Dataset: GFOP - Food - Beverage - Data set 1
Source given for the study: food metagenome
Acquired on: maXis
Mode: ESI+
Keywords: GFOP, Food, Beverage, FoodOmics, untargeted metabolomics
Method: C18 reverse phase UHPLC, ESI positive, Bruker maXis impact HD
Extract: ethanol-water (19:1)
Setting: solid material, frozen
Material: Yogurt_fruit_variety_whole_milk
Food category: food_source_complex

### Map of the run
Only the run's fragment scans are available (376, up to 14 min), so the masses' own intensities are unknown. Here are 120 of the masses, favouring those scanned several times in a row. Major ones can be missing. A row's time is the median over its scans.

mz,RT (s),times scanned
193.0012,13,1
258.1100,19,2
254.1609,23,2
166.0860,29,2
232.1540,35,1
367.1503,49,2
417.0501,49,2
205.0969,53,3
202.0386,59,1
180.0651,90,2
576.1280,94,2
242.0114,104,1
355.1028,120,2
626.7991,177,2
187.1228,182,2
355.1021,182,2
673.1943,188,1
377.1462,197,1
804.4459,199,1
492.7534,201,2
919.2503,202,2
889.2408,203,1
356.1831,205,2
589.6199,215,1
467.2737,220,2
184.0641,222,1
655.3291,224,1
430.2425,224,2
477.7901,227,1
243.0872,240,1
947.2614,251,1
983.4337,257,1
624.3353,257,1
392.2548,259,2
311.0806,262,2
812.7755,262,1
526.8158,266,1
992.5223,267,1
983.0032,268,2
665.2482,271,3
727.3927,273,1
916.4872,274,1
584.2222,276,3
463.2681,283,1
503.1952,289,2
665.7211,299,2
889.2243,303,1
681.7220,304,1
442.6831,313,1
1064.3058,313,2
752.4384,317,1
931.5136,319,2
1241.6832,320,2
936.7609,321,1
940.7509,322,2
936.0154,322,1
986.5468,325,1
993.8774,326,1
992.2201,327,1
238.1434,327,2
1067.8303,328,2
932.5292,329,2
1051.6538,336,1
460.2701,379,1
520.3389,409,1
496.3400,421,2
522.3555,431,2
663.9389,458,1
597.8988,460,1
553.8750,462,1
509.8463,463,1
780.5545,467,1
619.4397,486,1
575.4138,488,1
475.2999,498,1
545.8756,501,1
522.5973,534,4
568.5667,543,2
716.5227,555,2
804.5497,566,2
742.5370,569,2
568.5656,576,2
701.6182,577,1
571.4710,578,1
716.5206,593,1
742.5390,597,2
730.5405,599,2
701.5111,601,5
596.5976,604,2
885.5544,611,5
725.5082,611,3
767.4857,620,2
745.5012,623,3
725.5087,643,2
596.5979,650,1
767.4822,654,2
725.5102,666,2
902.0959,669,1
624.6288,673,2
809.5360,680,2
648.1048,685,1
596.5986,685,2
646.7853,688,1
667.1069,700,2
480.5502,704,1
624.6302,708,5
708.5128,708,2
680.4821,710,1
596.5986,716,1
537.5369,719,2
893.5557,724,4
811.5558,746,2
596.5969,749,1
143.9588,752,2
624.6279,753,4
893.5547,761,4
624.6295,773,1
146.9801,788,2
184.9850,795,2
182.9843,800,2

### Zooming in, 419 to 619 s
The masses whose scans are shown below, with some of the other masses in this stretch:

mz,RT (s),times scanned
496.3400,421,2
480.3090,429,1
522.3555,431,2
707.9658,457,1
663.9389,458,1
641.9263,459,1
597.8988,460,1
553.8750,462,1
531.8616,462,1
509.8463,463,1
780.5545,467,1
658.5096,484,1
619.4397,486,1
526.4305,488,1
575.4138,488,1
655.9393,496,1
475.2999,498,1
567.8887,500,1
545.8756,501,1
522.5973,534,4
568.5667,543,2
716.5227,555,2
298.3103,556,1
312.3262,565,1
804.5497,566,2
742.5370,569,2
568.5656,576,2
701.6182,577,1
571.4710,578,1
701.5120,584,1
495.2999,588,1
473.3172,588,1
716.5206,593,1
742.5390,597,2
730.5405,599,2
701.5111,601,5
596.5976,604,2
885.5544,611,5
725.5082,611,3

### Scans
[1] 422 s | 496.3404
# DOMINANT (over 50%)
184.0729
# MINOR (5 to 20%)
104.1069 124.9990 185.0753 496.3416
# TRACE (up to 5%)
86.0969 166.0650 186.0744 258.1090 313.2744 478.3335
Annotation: Lipid: LPC 16:0 (C24H50NO7P, [M+H]+).
Fragment ions:
496.3416 = precursor
313.2744 = C19H37O3+
184.0729 = C5H15NO4P+
124.9990 = C2H6O4P+
104.1069 = C5H14NO+

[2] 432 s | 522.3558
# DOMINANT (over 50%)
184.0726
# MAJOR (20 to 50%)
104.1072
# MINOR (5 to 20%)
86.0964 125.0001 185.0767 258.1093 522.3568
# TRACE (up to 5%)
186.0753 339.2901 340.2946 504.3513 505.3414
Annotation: LPC 18:1, C26H52NO7P, [M+H]+; lysophosphatidylcholine by its class-specific fragments.
Fragment ions:
522.3568 = precursor
339.2901 = C21H39O3+
258.1093 = C8H21NO6P+
184.0726 = C5H15NO4P+
125.0001 = C2H6O4P+
104.1072 = C5H14NO+
86.0964 = C5H12N+

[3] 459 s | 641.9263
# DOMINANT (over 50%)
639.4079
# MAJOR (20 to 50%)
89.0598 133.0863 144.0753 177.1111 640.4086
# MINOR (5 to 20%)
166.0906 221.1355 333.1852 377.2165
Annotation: By mass alone: 144.0753 C5H10N3O2+, 133.0863 C6H13O3+, 89.0598 C4H9O2+. Possible markers: 133.0863 (polyethylene glycol unit), 89.0598 (polyethylene glycol unit). No confident formula. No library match.

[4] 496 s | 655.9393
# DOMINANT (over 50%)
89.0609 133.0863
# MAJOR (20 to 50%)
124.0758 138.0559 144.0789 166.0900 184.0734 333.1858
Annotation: By mass alone: 133.0863 C6H13O3+, 124.0758 C7H10NO+. Possible markers: 133.0863 (polyethylene glycol unit). No confident formula. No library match.

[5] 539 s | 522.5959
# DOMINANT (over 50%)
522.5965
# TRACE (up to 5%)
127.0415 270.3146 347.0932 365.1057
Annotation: Ion formula probably C36H76N+.

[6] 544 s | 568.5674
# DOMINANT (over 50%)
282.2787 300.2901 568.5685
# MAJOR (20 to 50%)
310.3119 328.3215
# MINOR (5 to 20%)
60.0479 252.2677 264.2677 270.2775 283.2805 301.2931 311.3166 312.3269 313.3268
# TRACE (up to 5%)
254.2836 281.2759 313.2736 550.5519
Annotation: Ion formula C36H74NO3+; adduct and structure open.
Fragment ions:
568.5685 = precursor
550.5519 = C36H72NO2+ loss of H2O
328.3215 = C20H42NO2+
313.2736 = C19H37O3+
312.3269 = C20H42NO+
300.2901 = C18H38NO2+
282.2787 = C18H36NO+
270.2775 = C17H36NO+
264.2677 = C18H34N+
254.2836 = C17H36N+
252.2677 = C17H34N+

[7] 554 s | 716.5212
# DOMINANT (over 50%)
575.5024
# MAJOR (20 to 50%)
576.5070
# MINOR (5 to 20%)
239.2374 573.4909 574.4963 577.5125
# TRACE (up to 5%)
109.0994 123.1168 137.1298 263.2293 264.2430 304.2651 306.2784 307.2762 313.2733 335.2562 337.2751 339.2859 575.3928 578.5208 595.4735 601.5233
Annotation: Fragments are those of a phosphatidylethanolamine. Mass fits PE 34:2, C39H74NO8P, as [M+H]+.
Fragment ions:
575.5024 = C37H67O4+
306.2784 = C20H36NO+
239.2374 = C16H31O+

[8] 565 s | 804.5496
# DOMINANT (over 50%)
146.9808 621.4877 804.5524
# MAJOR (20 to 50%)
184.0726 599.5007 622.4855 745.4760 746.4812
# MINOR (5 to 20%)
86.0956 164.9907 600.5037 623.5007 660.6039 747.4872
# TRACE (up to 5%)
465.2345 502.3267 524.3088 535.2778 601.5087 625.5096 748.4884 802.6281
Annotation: Tentatively the lipid PC 36:4 (C44H80NO8P, [M+Na]+).
Fragment ions:
804.5524 = precursor
746.4812 = C41H72NaO8P+•
745.4760 = C41H71NaO8P+ loss of C3H9N
660.6039 = C43H80O4+•
535.2778 = C27H45NaO7P+
146.9808 = C2H5NaO4P+
86.0956 = C5H12N+

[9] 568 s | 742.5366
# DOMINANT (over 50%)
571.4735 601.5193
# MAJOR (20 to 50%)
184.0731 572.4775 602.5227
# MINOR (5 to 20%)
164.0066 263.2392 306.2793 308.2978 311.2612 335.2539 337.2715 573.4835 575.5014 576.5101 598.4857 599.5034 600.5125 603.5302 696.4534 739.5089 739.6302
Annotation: Ion formula C41H77NO8P+; adduct and structure open. Likely class: Glycerophospholipids.
Fragment ions:
603.5302 = C39H71O4+
601.5193 = C39H69O4+
600.5125 = C35H71NO4P+
599.5034 = C39H67O4+
575.5014 = C37H67O4+
337.2715 = C21H37O3+
306.2793 = C20H36NO+
184.0731 = C5H15NO4P+

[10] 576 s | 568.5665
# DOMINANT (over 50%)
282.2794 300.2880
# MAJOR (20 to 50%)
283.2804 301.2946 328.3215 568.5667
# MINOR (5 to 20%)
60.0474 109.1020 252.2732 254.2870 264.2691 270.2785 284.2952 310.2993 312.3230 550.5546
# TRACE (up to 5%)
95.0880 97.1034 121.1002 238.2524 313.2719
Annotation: Ion formula C36H74NO3+; adduct and structure open.
Fragment ions:
568.5667 = precursor
550.5546 = C36H72NO2+ loss of H2O
328.3215 = C20H42NO2+
313.2719 = C19H37O3+
300.2880 = C18H38NO2+
284.2952 = C18H38NO+
282.2794 = C18H36NO+
270.2785 = C17H36NO+
264.2691 = C18H34N+
238.2524 = C16H32N+
121.1002 = C9H13+

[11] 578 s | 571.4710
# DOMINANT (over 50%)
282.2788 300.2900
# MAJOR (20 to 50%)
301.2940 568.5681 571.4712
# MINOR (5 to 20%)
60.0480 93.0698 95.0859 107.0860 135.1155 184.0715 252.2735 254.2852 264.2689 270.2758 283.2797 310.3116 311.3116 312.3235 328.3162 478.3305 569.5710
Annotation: By mass alone: 107.0860 C8H11+, 95.0859 C7H11+, 93.0698 C7H9+. No confident formula. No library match.

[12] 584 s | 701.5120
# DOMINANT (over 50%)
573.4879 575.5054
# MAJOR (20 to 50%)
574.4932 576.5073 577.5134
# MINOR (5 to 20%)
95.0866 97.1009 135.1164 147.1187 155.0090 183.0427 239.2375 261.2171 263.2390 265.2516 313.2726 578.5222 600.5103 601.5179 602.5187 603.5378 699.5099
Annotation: [M+H]+ of C39H73O8P; a weak lead is CCCCCC=CCC=CCCCCCCCC(=O)OCC(COP(=O)(O)OCC)OC(=O)CCCCCCCCCCCCCCC or something close to it. Likely class: Glycerophospholipids.
Fragment ions:
601.5179 = C39H69O4+
575.5054 = C37H67O4+
573.4879 = C37H65O4+
313.2726 = C19H37O3+
265.2516 = C18H33O+
239.2375 = C16H31O+
183.0427 = C12H7O2+
155.0090 = C3H8O5P+
135.1164 = C10H15+
97.1009 = C7H13+

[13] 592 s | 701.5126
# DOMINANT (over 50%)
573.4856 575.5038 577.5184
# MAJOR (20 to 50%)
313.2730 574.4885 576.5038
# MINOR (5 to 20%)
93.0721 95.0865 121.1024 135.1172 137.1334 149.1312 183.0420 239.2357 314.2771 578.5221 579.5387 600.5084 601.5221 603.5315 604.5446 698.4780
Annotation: [M+H]+ of C39H73O8P; a weak lead is CCCCCC=CCC=CCCCCCCCC(=O)OCC(COP(=O)(O)OCC)OC(=O)CCCCCCCCCCCCCCC or something close to it. Likely class: Glycerophospholipids.
Fragment ions:
603.5315 = C39H71O4+ loss of H3PO4
600.5084 = C39H68O4+•
577.5184 = C37H69O4+
575.5038 = C37H67O4+
573.4856 = C37H65O4+
313.2730 = C19H37O3+
239.2357 = C16H31O+
183.0420 = C5H12O5P+
149.1312 = C11H17+
135.1172 = C10H15+

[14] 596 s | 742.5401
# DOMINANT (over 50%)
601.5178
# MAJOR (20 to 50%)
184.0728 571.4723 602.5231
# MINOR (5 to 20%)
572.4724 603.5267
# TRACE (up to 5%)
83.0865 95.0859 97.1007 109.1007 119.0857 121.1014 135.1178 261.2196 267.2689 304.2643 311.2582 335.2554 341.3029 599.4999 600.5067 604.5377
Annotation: Ion formula C41H77NO8P+; adduct and structure open.
Fragment ions:
601.5178 = C39H69O4+
599.4999 = C39H67O4+
571.4723 = C37H63O4+
304.2643 = C20H34NO+
267.2689 = C18H35O+
184.0728 = C5H15NO4P+
95.0859 = C7H11+

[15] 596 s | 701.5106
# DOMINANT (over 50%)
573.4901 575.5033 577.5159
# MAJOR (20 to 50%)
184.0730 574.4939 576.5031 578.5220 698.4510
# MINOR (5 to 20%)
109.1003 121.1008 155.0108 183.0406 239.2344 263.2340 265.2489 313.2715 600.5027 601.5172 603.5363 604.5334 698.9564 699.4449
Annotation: [M+H]+ of C39H73O8P; a weak lead is CCCCCC=CCC=CCCCCCCCC(=O)OCC(COP(=O)(O)OCC)OC(=O)CCCCCCCCCCCCCCC or something close to it.
Fragment ions:
603.5363 = C39H71O4+ loss of H3PO4
601.5172 = C39H69O4+
577.5159 = C37H69O4+
575.5033 = C37H67O4+
313.2715 = C19H37O3+
183.0406 = C5H12O5P+
155.0108 = C3H8O5P+
121.1008 = C9H13+
109.1003 = C8H13+

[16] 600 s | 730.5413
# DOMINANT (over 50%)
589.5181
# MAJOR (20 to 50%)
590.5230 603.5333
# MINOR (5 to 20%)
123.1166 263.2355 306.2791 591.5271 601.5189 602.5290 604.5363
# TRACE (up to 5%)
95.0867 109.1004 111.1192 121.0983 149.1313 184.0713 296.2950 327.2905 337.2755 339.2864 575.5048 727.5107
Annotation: Lipid: PE 35:2 (C40H76NO8P, [M+H]+).
Fragment ions:
603.5333 = C39H71O4+
602.5290 = C35H73NO4P+
601.5189 = C39H69O4+
589.5181 = C38H69O4+
306.2791 = C20H36NO+
263.2355 = C18H31O+
123.1166 = C9H15+

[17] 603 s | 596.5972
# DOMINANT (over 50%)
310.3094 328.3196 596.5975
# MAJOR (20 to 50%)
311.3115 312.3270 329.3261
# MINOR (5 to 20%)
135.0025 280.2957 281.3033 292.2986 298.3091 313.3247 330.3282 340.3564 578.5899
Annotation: Tentatively the lipid Cer 38:0;O2 (C38H77NO3, [M+H]+).
Fragment ions:
596.5975 = precursor
340.3564 = C22H46NO+
328.3196 = C20H42NO2+
312.3270 = C20H42NO+
310.3094 = C20H40NO+
298.3091 = C19H40NO+
292.2986 = C20H38N+

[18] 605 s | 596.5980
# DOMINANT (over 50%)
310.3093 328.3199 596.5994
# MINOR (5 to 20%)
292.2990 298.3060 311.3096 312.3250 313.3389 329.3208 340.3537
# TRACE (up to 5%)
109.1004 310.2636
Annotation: Tentatively the lipid Cer 38:0;O2 (C38H77NO3, [M+H]+).
Fragment ions:
596.5994 = precursor
328.3199 = C20H42NO2+
312.3250 = C20H42NO+
310.3093 = C20H40NO+
292.2990 = C20H38N+
109.1004 = C8H13+

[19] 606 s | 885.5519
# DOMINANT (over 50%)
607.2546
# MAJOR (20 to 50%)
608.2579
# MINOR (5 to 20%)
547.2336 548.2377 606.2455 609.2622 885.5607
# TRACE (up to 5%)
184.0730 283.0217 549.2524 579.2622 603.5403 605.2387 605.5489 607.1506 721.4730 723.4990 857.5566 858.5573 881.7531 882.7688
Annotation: C55H73N4O6+; most likely C55H72N4O6 as [M+H]+. No structure assigned. Likely class: Tetrapyrroles and derivatives.
Fragment ions:
857.5566 = C54H73N4O5+ loss of CO
607.2546 = C35H35N4O6+
606.2455 = C35H34N4O6+•
547.2336 = C33H31N4O4+

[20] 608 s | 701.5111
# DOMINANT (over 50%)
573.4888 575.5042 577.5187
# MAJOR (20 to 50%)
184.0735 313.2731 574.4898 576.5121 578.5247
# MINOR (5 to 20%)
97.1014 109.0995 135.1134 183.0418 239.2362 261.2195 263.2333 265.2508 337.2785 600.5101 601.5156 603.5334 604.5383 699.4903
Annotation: Losses from the precursor: H3PO4 to 603.5334. By mass alone: 97.1014 C7H13+. No confident formula. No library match.

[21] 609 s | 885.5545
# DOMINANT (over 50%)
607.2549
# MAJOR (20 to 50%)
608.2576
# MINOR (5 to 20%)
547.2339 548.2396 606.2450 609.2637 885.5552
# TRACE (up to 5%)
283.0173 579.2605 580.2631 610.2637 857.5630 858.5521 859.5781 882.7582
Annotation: C55H73N4O6+; most likely C55H72N4O6 as [M+H]+. No structure assigned. Likely class: Tetrapyrroles and derivatives.
Fragment ions:
885.5552 = precursor
607.2549 = C35H35N4O6+
606.2450 = C35H34N4O6+•
547.2339 = C33H31N4O4+

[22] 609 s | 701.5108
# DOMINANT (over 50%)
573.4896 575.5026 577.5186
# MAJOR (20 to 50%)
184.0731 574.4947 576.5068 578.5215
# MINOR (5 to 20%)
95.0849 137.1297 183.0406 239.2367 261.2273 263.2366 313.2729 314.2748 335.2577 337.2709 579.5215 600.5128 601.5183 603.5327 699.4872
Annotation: [M+H]+ of C39H73O8P; a weak lead is CCCCCC=CCC=CCCCCCCCC(=O)OCC(COP(=O)(O)OCC)OC(=O)CCCCCCCCCCCCCCC or something close to it. Likely class: Glycerophospholipids.
Fragment ions:
603.5327 = C39H71O4+ loss of H3PO4
601.5183 = C39H69O4+
600.5128 = C39H68O4+•
577.5186 = C37H69O4+
575.5026 = C37H67O4+
573.4896 = C37H65O4+
337.2709 = C21H37O3+
335.2577 = C21H35O3+
313.2729 = C19H37O3+
263.2366 = C18H31O+
239.2367 = C16H31O+
183.0406 = C5H12O5P+
95.0849 = C7H11+

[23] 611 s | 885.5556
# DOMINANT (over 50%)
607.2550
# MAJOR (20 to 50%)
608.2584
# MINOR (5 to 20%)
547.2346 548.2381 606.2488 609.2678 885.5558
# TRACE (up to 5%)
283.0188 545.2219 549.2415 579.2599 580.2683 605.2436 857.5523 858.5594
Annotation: C55H73N4O6+; most likely C55H72N4O6 as [M+H]+. No structure assigned. Likely class: Tetrapyrroles and derivatives.
Fragment ions:
885.5558 = precursor
609.2678 = C35H37N4O6+
607.2550 = C35H35N4O6+
606.2488 = C35H34N4O6+•
579.2599 = C34H35N4O5+
547.2346 = C33H31N4O4+

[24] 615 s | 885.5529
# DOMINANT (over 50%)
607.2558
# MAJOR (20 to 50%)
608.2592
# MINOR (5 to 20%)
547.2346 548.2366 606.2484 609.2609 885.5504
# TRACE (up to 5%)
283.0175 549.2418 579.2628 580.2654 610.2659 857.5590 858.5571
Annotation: C55H73N4O6+; most likely C55H72N4O6 as [M+H]+. No structure assigned.
Fragment ions:
885.5504 = precursor
607.2558 = C35H35N4O6+
606.2484 = C35H34N4O6+•
547.2346 = C33H31N4O4+

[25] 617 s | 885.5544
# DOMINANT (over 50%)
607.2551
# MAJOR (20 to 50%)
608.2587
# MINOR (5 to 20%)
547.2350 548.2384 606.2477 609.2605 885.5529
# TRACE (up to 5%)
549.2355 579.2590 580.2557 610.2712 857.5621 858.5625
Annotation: C55H73N4O6+; most likely C55H72N4O6 as [M+H]+. No structure assigned. Likely class: Tetrapyrroles and derivatives.
Fragment ions:
885.5529 = precursor
607.2551 = C35H35N4O6+
606.2477 = C35H34N4O6+•
547.2350 = C33H31N4O4+

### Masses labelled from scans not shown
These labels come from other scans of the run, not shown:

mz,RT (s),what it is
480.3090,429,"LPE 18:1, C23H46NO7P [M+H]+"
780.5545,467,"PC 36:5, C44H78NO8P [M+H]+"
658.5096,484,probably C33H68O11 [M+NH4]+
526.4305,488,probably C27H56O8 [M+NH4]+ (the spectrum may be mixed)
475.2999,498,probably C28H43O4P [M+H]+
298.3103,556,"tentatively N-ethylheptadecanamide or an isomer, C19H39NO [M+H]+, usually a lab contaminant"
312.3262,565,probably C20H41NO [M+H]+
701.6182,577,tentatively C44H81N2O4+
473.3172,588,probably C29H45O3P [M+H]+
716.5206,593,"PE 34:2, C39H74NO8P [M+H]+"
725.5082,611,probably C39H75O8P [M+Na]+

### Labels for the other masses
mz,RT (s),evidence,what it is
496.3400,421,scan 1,"LPC 16:0, C24H50NO7P [M+H]+"
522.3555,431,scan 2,"LPC 18:1, C26H52NO7P [M+H]+"
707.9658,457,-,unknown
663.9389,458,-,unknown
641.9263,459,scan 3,unknown
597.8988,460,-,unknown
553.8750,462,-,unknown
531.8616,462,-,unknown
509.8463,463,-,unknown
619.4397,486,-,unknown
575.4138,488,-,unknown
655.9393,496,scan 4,unknown
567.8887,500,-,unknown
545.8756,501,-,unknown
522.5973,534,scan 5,tentatively C36H76N+
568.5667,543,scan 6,C36H74NO3+
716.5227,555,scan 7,"PE 34:2, C39H74NO8P [M+H]+"
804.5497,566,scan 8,"tentatively PC 36:4, C44H80NO8P [M+Na]+"
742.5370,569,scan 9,C41H77NO8P+
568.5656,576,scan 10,C36H74NO3+
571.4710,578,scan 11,unknown
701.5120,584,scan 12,"tentatively CCCCCC=CCC=CCCCCCCCC(=O)OCC(COP(=O)(O)OCC)OC(=O)CCCCCCCCCCCCCCC or an isomer, C39H73O8P [M+H]+"
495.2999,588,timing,probably [M+Na]+ of the molecule that gives 473.3172 (C29H45O3P)
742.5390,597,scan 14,C41H77NO8P+
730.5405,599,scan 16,"PE 35:2, C40H76NO8P [M+H]+"
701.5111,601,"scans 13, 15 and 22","tentatively CCCCCC=CCC=CCCCCCCCC(=O)OCC(COP(=O)(O)OCC)OC(=O)CCCCCCCCCCCCCCC or an isomer, C39H73O8P [M+H]+"
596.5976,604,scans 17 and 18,"tentatively Cer 38:0;O2, C38H77NO3 [M+H]+"
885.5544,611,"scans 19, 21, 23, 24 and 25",probably C55H72N4O6 [M+H]+

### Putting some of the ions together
- At 588 s, 2 masses probably come from one molecule, C29H45O3P: 473.3172 [M+H]+ and 495.2999 [M+Na]+.